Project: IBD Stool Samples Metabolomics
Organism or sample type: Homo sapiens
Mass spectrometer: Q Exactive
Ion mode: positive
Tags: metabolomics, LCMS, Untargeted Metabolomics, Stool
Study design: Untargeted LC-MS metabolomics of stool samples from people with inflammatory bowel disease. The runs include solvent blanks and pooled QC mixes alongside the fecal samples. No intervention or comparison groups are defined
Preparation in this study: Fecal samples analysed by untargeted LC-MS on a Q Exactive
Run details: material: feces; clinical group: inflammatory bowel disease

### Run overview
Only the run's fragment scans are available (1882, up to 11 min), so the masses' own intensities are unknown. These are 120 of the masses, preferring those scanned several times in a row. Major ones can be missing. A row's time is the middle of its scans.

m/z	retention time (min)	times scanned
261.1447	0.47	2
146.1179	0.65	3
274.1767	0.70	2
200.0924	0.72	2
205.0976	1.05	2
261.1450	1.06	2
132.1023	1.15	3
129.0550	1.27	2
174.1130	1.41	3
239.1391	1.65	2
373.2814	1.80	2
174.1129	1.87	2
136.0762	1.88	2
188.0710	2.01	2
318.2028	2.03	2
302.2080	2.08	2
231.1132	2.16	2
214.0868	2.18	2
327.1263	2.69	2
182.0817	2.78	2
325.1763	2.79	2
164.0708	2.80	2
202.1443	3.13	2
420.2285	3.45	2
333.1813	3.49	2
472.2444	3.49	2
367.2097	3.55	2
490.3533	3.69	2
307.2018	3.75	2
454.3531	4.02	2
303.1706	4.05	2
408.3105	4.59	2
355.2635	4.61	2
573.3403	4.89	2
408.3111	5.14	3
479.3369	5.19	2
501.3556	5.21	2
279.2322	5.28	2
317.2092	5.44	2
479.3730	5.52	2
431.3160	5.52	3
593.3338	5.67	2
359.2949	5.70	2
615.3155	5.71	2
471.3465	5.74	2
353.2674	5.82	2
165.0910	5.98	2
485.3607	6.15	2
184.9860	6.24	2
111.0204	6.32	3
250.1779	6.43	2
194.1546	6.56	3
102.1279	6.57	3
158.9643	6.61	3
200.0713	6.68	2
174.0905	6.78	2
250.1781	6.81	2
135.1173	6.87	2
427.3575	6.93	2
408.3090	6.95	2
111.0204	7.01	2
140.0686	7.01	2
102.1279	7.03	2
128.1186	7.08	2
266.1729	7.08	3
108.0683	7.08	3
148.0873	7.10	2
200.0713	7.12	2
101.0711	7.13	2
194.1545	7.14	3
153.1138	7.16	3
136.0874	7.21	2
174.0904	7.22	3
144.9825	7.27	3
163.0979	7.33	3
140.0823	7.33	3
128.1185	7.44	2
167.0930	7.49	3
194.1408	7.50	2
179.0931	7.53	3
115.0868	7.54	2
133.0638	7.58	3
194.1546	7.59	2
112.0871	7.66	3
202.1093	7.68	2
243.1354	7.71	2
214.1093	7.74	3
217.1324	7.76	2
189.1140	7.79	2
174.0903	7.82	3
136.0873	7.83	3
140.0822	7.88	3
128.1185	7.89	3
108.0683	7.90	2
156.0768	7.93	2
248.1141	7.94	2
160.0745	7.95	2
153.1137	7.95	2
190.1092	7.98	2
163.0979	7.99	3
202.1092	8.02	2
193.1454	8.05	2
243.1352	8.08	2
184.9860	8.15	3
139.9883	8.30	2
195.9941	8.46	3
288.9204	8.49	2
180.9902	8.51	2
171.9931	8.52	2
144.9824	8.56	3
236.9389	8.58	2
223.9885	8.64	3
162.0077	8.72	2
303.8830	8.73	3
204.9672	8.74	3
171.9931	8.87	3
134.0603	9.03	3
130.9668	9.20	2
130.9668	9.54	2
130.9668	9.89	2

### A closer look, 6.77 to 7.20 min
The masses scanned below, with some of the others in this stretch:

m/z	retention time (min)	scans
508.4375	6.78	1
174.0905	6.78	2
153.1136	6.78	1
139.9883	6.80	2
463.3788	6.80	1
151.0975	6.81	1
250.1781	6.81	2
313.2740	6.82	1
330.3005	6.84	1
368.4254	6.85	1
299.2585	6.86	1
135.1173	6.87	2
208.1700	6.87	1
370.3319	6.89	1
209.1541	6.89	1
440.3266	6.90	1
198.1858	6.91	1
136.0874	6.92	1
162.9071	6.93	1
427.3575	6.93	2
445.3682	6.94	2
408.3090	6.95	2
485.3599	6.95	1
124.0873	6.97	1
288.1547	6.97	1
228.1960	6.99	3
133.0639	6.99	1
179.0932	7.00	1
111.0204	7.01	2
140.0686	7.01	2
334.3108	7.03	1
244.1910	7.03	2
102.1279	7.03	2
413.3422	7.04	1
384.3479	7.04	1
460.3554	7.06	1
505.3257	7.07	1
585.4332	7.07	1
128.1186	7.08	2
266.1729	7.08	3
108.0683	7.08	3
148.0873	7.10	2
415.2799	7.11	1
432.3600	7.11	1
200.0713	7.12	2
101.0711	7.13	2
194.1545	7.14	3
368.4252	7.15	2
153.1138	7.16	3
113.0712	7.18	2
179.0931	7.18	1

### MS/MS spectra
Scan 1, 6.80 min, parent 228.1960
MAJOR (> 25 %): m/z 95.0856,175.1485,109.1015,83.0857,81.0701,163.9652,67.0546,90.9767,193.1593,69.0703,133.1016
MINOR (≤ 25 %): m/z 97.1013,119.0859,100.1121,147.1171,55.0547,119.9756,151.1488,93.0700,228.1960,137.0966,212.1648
Composition C13H26NO2+; not identified further. (p = 1.00).
Assigned peaks: 228.1960 precursor | 212.1648 C12H22NO2+ (CH4 lost) | 193.1593 C13H21O+ (H2O + NH3 lost) | 175.1485 C13H19+ (2 H2O + NH3 lost) | 151.1488 C11H19+ (C2H7NO2 lost) | 147.1171 C11H15+ | 133.1016 C10H13+ | 119.0859 C9H11+ | 109.1015 C8H13+ (C5H13NO2 lost) | 100.1121 C6H14N+ (C7H12O2 lost) | 97.1013 C7H13+ (C6H13NO2 lost) | 95.0856 C7H11+ (C6H15NO2 lost) | 93.0700 C7H9+ | 83.0857 C6H11+ (C7H15NO2 lost) | 81.0701 C6H9+ (C7H17NO2 lost) | 69.0703 C5H9+ (C8H17NO2 lost) | 67.0546 C5H7+ (C8H19NO2 lost) | 55.0547 C4H7+ (C9H19NO2 lost)

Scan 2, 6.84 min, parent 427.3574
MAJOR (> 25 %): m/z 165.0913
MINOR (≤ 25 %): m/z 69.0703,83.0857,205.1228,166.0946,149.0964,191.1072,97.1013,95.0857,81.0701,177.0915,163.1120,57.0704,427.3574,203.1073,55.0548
Composition C29H47O2+; not identified further. (p = 0.99).
Assigned peaks: 427.3574 precursor | 205.1228 C13H17O2+ | 203.1073 C13H15O2+ | 191.1072 C12H15O2+ | 177.0915 C11H13O2+ | 165.0913 C10H13O2+ | 163.1120 C11H15O+ | 149.0964 C10H13O+ | 97.1013 C7H13+ | 95.0857 C7H11+ | 83.0857 C6H11+ | 81.0701 C6H9+ | 69.0703 C5H9+ | 57.0704 C4H9+ | 55.0548 C4H7+

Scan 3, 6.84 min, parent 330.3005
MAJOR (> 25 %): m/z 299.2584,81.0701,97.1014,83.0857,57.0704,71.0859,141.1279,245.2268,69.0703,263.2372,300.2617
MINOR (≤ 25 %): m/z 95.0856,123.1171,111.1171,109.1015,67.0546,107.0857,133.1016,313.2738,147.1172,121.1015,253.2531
Composition C19H40NO3+; not identified further. (p = 1.00).
Assigned peaks: 313.2738 C19H37O3+ (NH3 lost) | 299.2584 C18H35O3+ (CH5N lost) | 263.2372 C18H31O+ | 253.2531 C17H33O+ (C2H7NO2 lost) | 245.2268 C18H29+ | 147.1172 C11H15+ | 141.1279 C9H17O+ (C10H23NO2 lost) | 133.1016 C10H13+ | 123.1171 C9H15+ | 121.1015 C9H13+ | 111.1171 C8H15+ | 109.1015 C8H13+ | 107.0857 C8H11+ | 97.1014 C7H13+ | 95.0856 C7H11+ | 83.0857 C6H11+ | 81.0701 C6H9+ | 71.0859 C5H11+ | 69.0703 C5H9+ | 67.0546 C5H7+ | 57.0704 C4H9+

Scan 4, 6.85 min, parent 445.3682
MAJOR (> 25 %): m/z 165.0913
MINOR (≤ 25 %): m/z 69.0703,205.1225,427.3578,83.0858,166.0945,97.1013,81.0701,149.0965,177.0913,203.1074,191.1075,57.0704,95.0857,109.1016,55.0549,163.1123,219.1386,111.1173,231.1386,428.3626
Composition C29H49O3+; not identified further. (p = 1.00).
Assigned peaks: 427.3578 C29H47O2+ (H2O lost) | 231.1386 C15H19O2+ | 219.1386 C14H19O2+ | 205.1225 C13H17O2+ | 203.1074 C13H15O2+ | 191.1075 C12H15O2+ | 177.0913 C11H13O2+ | 165.0913 C10H13O2+ | 163.1123 C11H15O+ | 149.0965 C10H13O+ | 111.1173 C8H15+ | 109.1016 C8H13+ | 97.1013 C7H13+ | 95.0857 C7H11+ | 83.0858 C6H11+ | 81.0701 C6H9+ | 69.0703 C5H9+ | 57.0704 C4H9+ | 55.0549 C4H7+

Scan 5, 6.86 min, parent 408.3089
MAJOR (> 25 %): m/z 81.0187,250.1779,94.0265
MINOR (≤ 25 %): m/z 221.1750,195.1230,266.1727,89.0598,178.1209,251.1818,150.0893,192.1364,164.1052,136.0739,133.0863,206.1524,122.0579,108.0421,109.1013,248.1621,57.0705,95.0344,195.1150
Fragments with one fitting formula: 133.0863 C6H13O3+, 109.1013 C8H13+, 89.0598 C4H9O2+. Commonly read as 89.0598 (polyethylene glycol unit), though other structures fit.

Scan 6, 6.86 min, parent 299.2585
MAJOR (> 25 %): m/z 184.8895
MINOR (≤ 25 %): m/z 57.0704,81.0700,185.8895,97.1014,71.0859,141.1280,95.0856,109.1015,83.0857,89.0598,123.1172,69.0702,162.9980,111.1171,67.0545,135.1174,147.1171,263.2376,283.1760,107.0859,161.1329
Composition C18H35O3+; not identified further. Some main peaks are unassigned, so the spectrum may be mixed.

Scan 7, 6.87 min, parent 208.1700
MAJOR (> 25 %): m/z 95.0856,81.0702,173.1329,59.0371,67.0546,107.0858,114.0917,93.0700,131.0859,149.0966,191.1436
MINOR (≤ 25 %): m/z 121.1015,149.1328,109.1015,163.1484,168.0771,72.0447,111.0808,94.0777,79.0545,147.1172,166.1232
A weak lead: FA 13:3 amide, C13H21NO, [M+H]+. (p = 0.54).
Assigned peaks: 191.1436 C13H19O+ (NH3 lost) | 173.1329 C13H17+ (H2O + NH3 lost) | 166.1232 C10H16NO+ (C3H6 lost) | 163.1484 C12H19+ (CH3NO lost) | 149.1328 C11H17+ (C2H5NO lost) | 149.0966 C10H13O+ (C3H9N lost) | 147.1172 C11H15+ (C2H7NO lost) | 131.0859 C10H11+ | 121.1015 C9H13+ (C4H9NO lost) | 114.0917 C6H12NO+ (C7H10 lost) | 111.0808 C7H11O+ (C6H11N lost) | 109.1015 C8H13+ (C5H9NO lost) | 107.0858 C8H11+ (C5H11NO lost) | 95.0856 C7H11+ (C6H11NO lost) | 93.0700 C7H9+ (C6H13NO lost) | 81.0702 C6H9+ (C7H13NO lost) | 79.0545 C6H7+ (C7H15NO lost) | 72.0447 C3H6NO+ (C10H16 lost) | 67.0546 C5H7+ (C8H15NO lost)

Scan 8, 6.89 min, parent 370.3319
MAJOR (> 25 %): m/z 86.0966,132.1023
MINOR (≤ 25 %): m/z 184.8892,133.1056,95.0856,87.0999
Ion C22H44NO3+, likely [M+H]+ of C22H43NO3; structure open. (p = 0.98).
Assigned peaks: 132.1023 C6H14NO2+ | 95.0856 C7H11+ | 86.0966 C5H12N+

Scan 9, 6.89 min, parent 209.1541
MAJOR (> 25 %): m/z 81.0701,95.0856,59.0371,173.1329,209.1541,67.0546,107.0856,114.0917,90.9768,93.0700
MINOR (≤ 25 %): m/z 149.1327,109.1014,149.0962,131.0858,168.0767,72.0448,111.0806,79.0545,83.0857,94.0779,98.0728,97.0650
Composition C13H21O2+; not identified further. (p = 1.00).
Assigned peaks: 209.1541 precursor | 173.1329 C13H17+ (2 H2O lost) | 149.1327 C11H17+ (C2H4O2 lost) | 149.0962 C10H13O+ (C3H8O lost) | 131.0858 C10H11+ | 111.0806 C7H11O+ (C6H10O lost) | 109.1014 C8H13+ (C5H8O2 lost) | 107.0856 C8H11+ (C5H10O2 lost) | 97.0650 C6H9O+ (C7H12O lost) | 95.0856 C7H11+ (C6H10O2 lost) | 93.0700 C7H9+ (C6H12O2 lost) | 83.0857 C6H11+ (C7H10O2 lost) | 81.0701 C6H9+ (C7H12O2 lost) | 79.0545 C6H7+ (C7H14O2 lost) | 67.0546 C5H7+ (C8H14O2 lost)

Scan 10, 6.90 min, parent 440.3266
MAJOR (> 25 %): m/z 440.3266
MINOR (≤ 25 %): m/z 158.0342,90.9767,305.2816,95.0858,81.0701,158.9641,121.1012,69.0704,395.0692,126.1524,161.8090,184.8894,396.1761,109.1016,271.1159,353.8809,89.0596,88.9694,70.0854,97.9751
Fragments with one fitting formula: 121.1012 C9H13+, 109.1016 C8H13+, 95.0858 C7H11+, 89.0596 C4H9O2+, 81.0701 C6H9+, 69.0704 C5H9+. Commonly read as 89.0596 (polyethylene glycol unit), though other structures fit.

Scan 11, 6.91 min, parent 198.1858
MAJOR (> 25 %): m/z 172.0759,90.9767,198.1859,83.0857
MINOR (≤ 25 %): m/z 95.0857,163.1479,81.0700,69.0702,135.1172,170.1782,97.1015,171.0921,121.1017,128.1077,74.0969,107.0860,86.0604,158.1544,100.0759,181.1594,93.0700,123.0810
Ion C12H24NO+, likely [M+H]+ of C12H23NO; structure open. (p = 0.86).
Assigned peaks: 198.1859 precursor | 181.1594 C12H21O+ (NH3 lost) | 163.1479 C12H19+ (H2O + NH3 lost) | 158.1544 C9H20NO+ (C3H4 lost) | 135.1172 C10H15+ | 128.1077 C7H14NO+ (C5H10 lost) | 121.1017 C9H13+ | 107.0860 C8H11+ | 100.0759 C5H10NO+ (C7H14 lost) | 97.1015 C7H13+ (C5H11NO lost) | 95.0857 C7H11+ (C5H13NO lost) | 93.0700 C7H9+ | 86.0604 C4H8NO+ (C8H16 lost) | 83.0857 C6H11+ (C6H13NO lost) | 81.0700 C6H9+ (C6H15NO lost) | 74.0969 C4H12N+ (C8H12O lost) | 69.0702 C5H9+ (C7H15NO lost)

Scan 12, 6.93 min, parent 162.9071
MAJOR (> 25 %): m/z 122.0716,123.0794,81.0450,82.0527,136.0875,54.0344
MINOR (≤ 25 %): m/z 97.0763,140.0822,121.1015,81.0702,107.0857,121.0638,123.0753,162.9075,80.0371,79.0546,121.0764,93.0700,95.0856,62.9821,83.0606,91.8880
Not annotated.

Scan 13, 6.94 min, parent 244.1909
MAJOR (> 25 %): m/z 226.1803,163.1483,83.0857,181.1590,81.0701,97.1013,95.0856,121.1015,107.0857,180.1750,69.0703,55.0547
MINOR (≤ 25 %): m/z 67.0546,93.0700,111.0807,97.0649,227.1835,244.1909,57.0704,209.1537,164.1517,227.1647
Composition C13H26NO3+; not identified further. (p = 1.00).
Assigned peaks: 244.1909 precursor | 227.1647 C13H23O3+ (NH3 lost) | 226.1803 C13H24NO2+ (H2O lost) | 209.1537 C13H21O2+ (H2O + NH3 lost) | 181.1590 C12H21O+ (CH5NO2 lost) | 180.1750 C12H22N+ (CH2O2 + H2O lost) | 163.1483 C12H19+ | 121.1015 C9H13+ | 111.0807 C7H11O+ (C6H15NO2 lost) | 107.0857 C8H11+ | 97.1013 C7H13+ (C6H13NO3 lost) | 97.0649 C6H9O+ (C7H17NO2 lost) | 95.0856 C7H11+ (C6H15NO3 lost) | 93.0700 C7H9+ | 83.0857 C6H11+ (C7H15NO3 lost) | 81.0701 C6H9+ (C7H17NO3 lost) | 69.0703 C5H9+ (C8H17NO3 lost) | 67.0546 C5H7+ (C8H19NO3 lost) | 57.0704 C4H9+ (C9H17NO3 lost) | 55.0547 C4H7+ (C9H19NO3 lost)

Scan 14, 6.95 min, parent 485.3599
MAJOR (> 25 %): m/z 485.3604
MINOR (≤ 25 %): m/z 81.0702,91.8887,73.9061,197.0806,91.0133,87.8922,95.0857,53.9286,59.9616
Best ion formula, uncertain: C29H50NaO4+. Another ion of the same compound would help confirm this.

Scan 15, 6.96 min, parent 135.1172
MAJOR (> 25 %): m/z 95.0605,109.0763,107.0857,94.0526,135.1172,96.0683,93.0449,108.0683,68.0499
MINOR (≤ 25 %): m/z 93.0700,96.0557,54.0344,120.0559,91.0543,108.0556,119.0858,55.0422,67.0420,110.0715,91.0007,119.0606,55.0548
Best ion formula, uncertain: C10H15+. This spectrum alone may not be enough to confirm it. Some main peaks are unassigned, so the spectrum may be mixed.

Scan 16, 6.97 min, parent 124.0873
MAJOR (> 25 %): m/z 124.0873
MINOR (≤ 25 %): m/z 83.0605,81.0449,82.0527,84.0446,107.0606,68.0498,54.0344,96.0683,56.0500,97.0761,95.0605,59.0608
Composition C6H10N3+; not identified further. (p = 1.00).
Assigned peaks: 124.0873 precursor | 107.0606 C6H7N2+ (NH3 lost) | 97.0761 C5H9N2+ (HCN lost) | 95.0605 C5H7N2+ (CH3N lost) | 83.0605 C4H7N2+ (C2H3N lost) | 81.0449 C4H5N2+ (C2H5N lost) | 68.0498 C4H6N+ (C2H4N2 lost) | 59.0608 C2H7N2+ (C4H3N lost) | 56.0500 C3H6N+ (C3H4N2 lost) | 54.0344 C3H4N+ (C3H6N2 lost)

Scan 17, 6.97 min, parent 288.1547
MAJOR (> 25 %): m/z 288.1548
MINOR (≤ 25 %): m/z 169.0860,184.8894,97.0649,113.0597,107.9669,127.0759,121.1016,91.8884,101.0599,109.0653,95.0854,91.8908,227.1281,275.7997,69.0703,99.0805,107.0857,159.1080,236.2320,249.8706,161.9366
Fragments with one fitting formula: 127.0759 C7H11O2+, 121.1016 C9H13+, 113.0597 C6H9O2+, 109.0653 C7H9O+, 107.0857 C8H11+, 101.0599 C5H9O2+, 99.0805 C6H11O+, 97.0649 C6H9O+, 95.0854 C7H11+, 69.0703 C5H9+.

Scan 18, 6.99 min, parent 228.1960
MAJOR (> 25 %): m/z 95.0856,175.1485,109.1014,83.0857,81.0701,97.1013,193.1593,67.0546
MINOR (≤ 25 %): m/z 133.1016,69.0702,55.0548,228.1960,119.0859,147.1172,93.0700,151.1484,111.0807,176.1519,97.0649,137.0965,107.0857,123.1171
Composition C13H26NO2+; not identified further. (p = 1.00).
Assigned peaks: 228.1960 precursor | 193.1593 C13H21O+ (H2O + NH3 lost) | 175.1485 C13H19+ (2 H2O + NH3 lost) | 151.1484 C11H19+ (C2H7NO2 lost) | 147.1172 C11H15+ | 133.1016 C10H13+ | 123.1171 C9H15+ (C4H11NO2 lost) | 119.0859 C9H11+ | 111.0807 C7H11O+ (C6H15NO lost) | 109.1014 C8H13+ (C5H13NO2 lost) | 107.0857 C8H11+ | 97.1013 C7H13+ (C6H13NO2 lost) | 97.0649 C6H9O+ (C7H17NO lost) | 95.0856 C7H11+ (C6H15NO2 lost) | 93.0700 C7H9+ | 83.0857 C6H11+ (C7H15NO2 lost) | 81.0701 C6H9+ (C7H17NO2 lost) | 69.0702 C5H9+ (C8H17NO2 lost) | 67.0546 C5H7+ (C8H19NO2 lost) | 55.0548 C4H7+ (C9H19NO2 lost)

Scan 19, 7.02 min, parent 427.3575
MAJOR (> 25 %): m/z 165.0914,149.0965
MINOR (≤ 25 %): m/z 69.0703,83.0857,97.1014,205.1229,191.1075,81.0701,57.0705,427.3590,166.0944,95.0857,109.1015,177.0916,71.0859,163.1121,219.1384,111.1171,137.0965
Composition C29H47O2+; not identified further. (p = 0.99).
Assigned peaks: 427.3590 precursor | 219.1384 C14H19O2+ | 205.1229 C13H17O2+ | 191.1075 C12H15O2+ | 177.0916 C11H13O2+ | 165.0914 C10H13O2+ | 163.1121 C11H15O+ | 149.0965 C10H13O+ | 137.0965 C9H13O+ | 111.1171 C8H15+ | 109.1015 C8H13+ | 97.1014 C7H13+ | 95.0857 C7H11+ | 83.0857 C6H11+ | 81.0701 C6H9+ | 71.0859 C5H11+ | 69.0703 C5H9+ | 57.0705 C4H9+

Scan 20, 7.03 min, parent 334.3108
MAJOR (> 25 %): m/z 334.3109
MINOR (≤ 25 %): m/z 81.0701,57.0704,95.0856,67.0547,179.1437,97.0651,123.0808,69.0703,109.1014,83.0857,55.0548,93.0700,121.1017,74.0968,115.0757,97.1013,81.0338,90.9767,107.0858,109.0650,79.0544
Composition C22H40NO+; not identified further. (p = 1.00).
Assigned peaks: 334.3109 precursor | 179.1437 C12H19O+ (C10H21N lost) | 123.0808 C8H11O+ | 121.1017 C9H13+ | 109.1014 C8H13+ | 109.0650 C7H9O+ | 107.0858 C8H11+ | 97.1013 C7H13+ | 97.0651 C6H9O+ | 95.0856 C7H11+ | 93.0700 C7H9+ | 83.0857 C6H11+ | 81.0701 C6H9+ | 81.0338 C5H5O+ | 79.0544 C6H7+ | 74.0968 C4H12N+ | 69.0703 C5H9+ | 67.0547 C5H7+ | 57.0704 C4H9+ | 55.0548 C4H7+

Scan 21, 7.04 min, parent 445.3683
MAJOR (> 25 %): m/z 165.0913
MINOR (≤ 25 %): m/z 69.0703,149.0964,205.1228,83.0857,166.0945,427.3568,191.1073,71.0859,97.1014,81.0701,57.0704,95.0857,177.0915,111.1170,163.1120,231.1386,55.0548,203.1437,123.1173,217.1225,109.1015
Ion C29H49O3+, likely [M+H]+ of C29H48O3; structure open. (p = 0.84).
Chance of each structure for C29H48O3 [M+H]+: Cc1c(C)c2c(c(C)c1O)CC(=O)C(C)(CCCC(C)CCCC(C)CCCC(C)C)O2: 17% | Cc1c(C)c2c(c(C)c1O)CCC(C)(CCCC(C)CCCC(C)CCCC1(C)CO1)O2 (in silico): 6% | none of these: 77%
Assigned peaks: 427.3568 C29H47O2+ (H2O lost) | 231.1386 C15H19O2+ | 217.1225 C14H17O2+ | 205.1228 C13H17O2+ | 203.1437 C14H19O+ | 191.1073 C12H15O2+ | 177.0915 C11H13O2+ | 165.0913 C10H13O2+ | 163.1120 C11H15O+ | 149.0964 C10H13O+ | 123.1173 C9H15+ | 111.1170 C8H15+ | 109.1015 C8H13+ | 97.1014 C7H13+ | 95.0857 C7H11+ | 83.0857 C6H11+ | 81.0701 C6H9+ | 71.0859 C5H11+ | 69.0703 C5H9+ | 57.0704 C4H9+ | 55.0548 C4H7+

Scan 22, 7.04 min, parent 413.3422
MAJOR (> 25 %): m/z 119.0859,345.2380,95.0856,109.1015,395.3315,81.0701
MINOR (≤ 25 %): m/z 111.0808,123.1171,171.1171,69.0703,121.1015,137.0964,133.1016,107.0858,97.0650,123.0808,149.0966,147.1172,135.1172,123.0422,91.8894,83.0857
Ion C28H45O2+, likely [M+H]+ of C28H44O2; structure open. (p = 0.82).
Assigned peaks: 395.3315 C28H43O+ (H2O lost) | 171.1171 C13H15+ | 149.0966 C10H13O+ | 147.1172 C11H15+ | 137.0964 C9H13O+ | 135.1172 C10H15+ | 133.1016 C10H13+ | 123.1171 C9H15+ | 123.0808 C8H11O+ | 121.1015 C9H13+ | 119.0859 C9H11+ | 111.0808 C7H11O+ | 109.1015 C8H13+ | 107.0858 C8H11+ | 97.0650 C6H9O+ | 95.0856 C7H11+ | 83.0857 C6H11+ | 81.0701 C6H9+ | 69.0703 C5H9+

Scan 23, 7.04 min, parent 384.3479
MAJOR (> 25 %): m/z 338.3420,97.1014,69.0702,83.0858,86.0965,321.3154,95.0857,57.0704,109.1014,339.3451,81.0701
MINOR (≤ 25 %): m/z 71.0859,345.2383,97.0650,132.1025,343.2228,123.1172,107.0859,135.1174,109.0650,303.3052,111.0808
Ion C23H46NO3+, likely [M+H]+ of C23H45NO3; structure open. (p = 0.95).
Assigned peaks: 338.3420 C22H44NO+ (CH2O2 lost) | 321.3154 C22H41O+ (CH5NO2 lost) | 303.3052 C22H39+ | 135.1174 C10H15+ | 132.1025 C6H14NO2+ | 123.1172 C9H15+ | 111.0808 C7H11O+ | 109.1014 C8H13+ | 109.0650 C7H9O+ | 107.0859 C8H11+ | 97.1014 C7H13+ | 97.0650 C6H9O+ | 95.0857 C7H11+ | 86.0965 C5H12N+ | 83.0858 C6H11+ | 81.0701 C6H9+ | 71.0859 C5H11+ | 69.0702 C5H9+ | 57.0704 C4H9+

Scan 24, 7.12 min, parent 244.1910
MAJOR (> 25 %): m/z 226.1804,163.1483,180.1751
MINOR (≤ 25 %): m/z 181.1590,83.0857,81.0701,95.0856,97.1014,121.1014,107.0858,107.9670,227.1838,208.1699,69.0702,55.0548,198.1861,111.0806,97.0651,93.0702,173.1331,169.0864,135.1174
Ion C13H26NO3+, likely [M+H]+ of C13H25NO3; structure open. (p = 0.96). Likely class: Fatty Acyls.
Chance of each structure for C13H25NO3 [M+H]+: 13-amino-13-oxotridecanoic acid, NC(=O)CCCCCCCCCCCC(=O)O (in silico): 21% | none of these: 79%
Assigned peaks: 226.1804 C13H24NO2+ (H2O lost) | 208.1699 C13H22NO+ (2 H2O lost) | 198.1861 C12H24NO+ (CH2O2 lost) | 181.1590 C12H21O+ (CH5NO2 lost) | 180.1751 C12H22N+ (CH2O2 + H2O lost) | 173.1331 C13H17+ | 163.1483 C12H19+ | 135.1174 C10H15+ | 121.1014 C9H13+ | 111.0806 C7H11O+ (C6H15NO2 lost) | 107.0858 C8H11+ | 97.1014 C7H13+ (C6H13NO3 lost) | 97.0651 C6H9O+ (C7H17NO2 lost) | 95.0856 C7H11+ (C6H15NO3 lost) | 93.0702 C7H9+ | 83.0857 C6H11+ (C7H15NO3 lost) | 81.0701 C6H9+ (C7H17NO3 lost) | 69.0702 C5H9+ (C8H17NO3 lost) | 55.0548 C4H7+ (C9H19NO3 lost)

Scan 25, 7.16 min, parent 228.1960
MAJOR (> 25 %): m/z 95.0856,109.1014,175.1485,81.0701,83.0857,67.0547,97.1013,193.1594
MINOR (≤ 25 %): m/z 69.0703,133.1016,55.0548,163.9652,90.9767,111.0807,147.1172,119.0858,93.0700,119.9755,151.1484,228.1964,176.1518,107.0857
Composition C13H26NO2+; not identified further. (p = 1.00). Likely class: Fatty Acyls.
Assigned peaks: 228.1964 precursor | 193.1594 C13H21O+ (H2O + NH3 lost) | 175.1485 C13H19+ (2 H2O + NH3 lost) | 151.1484 C11H19+ (C2H7NO2 lost) | 147.1172 C11H15+ | 133.1016 C10H13+ | 119.0858 C9H11+ | 111.0807 C7H11O+ (C6H15NO lost) | 109.1014 C8H13+ (C5H13NO2 lost) | 107.0857 C8H11+ | 97.1013 C7H13+ (C6H13NO2 lost) | 95.0856 C7H11+ (C6H15NO2 lost) | 93.0700 C7H9+ | 83.0857 C6H11+ (C7H15NO2 lost) | 81.0701 C6H9+ (C7H17NO2 lost) | 69.0703 C5H9+ (C8H17NO2 lost) | 67.0547 C5H7+ (C8H19NO2 lost) | 55.0548 C4H7+ (C9H19NO2 lost)

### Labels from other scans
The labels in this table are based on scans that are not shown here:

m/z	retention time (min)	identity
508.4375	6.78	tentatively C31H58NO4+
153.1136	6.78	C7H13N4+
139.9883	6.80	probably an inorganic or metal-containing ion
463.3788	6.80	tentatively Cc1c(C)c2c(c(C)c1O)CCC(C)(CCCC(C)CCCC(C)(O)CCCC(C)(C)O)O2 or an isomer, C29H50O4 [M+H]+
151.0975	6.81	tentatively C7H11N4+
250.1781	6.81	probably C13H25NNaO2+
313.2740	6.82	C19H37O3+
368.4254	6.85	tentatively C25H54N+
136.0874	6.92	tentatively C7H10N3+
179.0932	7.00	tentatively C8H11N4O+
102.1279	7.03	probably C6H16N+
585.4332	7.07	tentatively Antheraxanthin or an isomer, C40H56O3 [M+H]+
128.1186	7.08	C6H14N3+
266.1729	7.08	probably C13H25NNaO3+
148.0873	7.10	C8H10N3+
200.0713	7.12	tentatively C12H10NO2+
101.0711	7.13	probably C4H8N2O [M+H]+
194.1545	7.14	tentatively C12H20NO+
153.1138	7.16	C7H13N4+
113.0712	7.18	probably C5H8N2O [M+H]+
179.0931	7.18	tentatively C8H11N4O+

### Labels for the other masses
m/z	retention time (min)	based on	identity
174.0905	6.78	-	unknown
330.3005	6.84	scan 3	C19H40NO3+
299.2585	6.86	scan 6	probably C18H35O3+ (the spectrum may be mixed)
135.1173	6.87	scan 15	tentatively C10H15+ (the spectrum may be mixed)
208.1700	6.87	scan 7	tentatively FA 13:3 amide, C13H21NO [M+H]+
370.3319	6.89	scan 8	probably C22H43NO3 [M+H]+
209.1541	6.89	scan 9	C13H21O2+
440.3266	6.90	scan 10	unknown
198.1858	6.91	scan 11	probably C12H23NO [M+H]+
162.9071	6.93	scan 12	unknown
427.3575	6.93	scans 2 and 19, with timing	probably [M+H-H2O]+ of the molecule that gives 445.3682 (C29H48O3)
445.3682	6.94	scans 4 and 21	probably C29H48O3 [M+H]+
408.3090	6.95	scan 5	unknown
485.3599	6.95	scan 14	tentatively C29H50NaO4+
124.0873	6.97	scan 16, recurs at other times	C6H10N3+ (perhaps background, or a peak's tail)
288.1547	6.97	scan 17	unknown
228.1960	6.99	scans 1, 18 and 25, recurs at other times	C13H26NO2+ (perhaps background, or a peak's tail)
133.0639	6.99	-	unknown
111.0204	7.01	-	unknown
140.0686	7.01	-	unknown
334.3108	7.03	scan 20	C22H40NO+
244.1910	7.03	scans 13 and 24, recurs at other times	probably C13H25NO3 [M+H]+ (perhaps background, or a peak's tail)
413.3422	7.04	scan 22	probably C28H44O2 [M+H]+
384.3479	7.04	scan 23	probably C23H45NO3 [M+H]+
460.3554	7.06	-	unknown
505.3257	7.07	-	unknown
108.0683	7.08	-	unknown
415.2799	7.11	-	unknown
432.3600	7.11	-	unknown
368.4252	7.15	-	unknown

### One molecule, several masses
- At 6.94 min, 2 masses probably come from one molecule, C29H48O3: 445.3682 [M+H]+ and 427.3575 [M+H-H2O]+.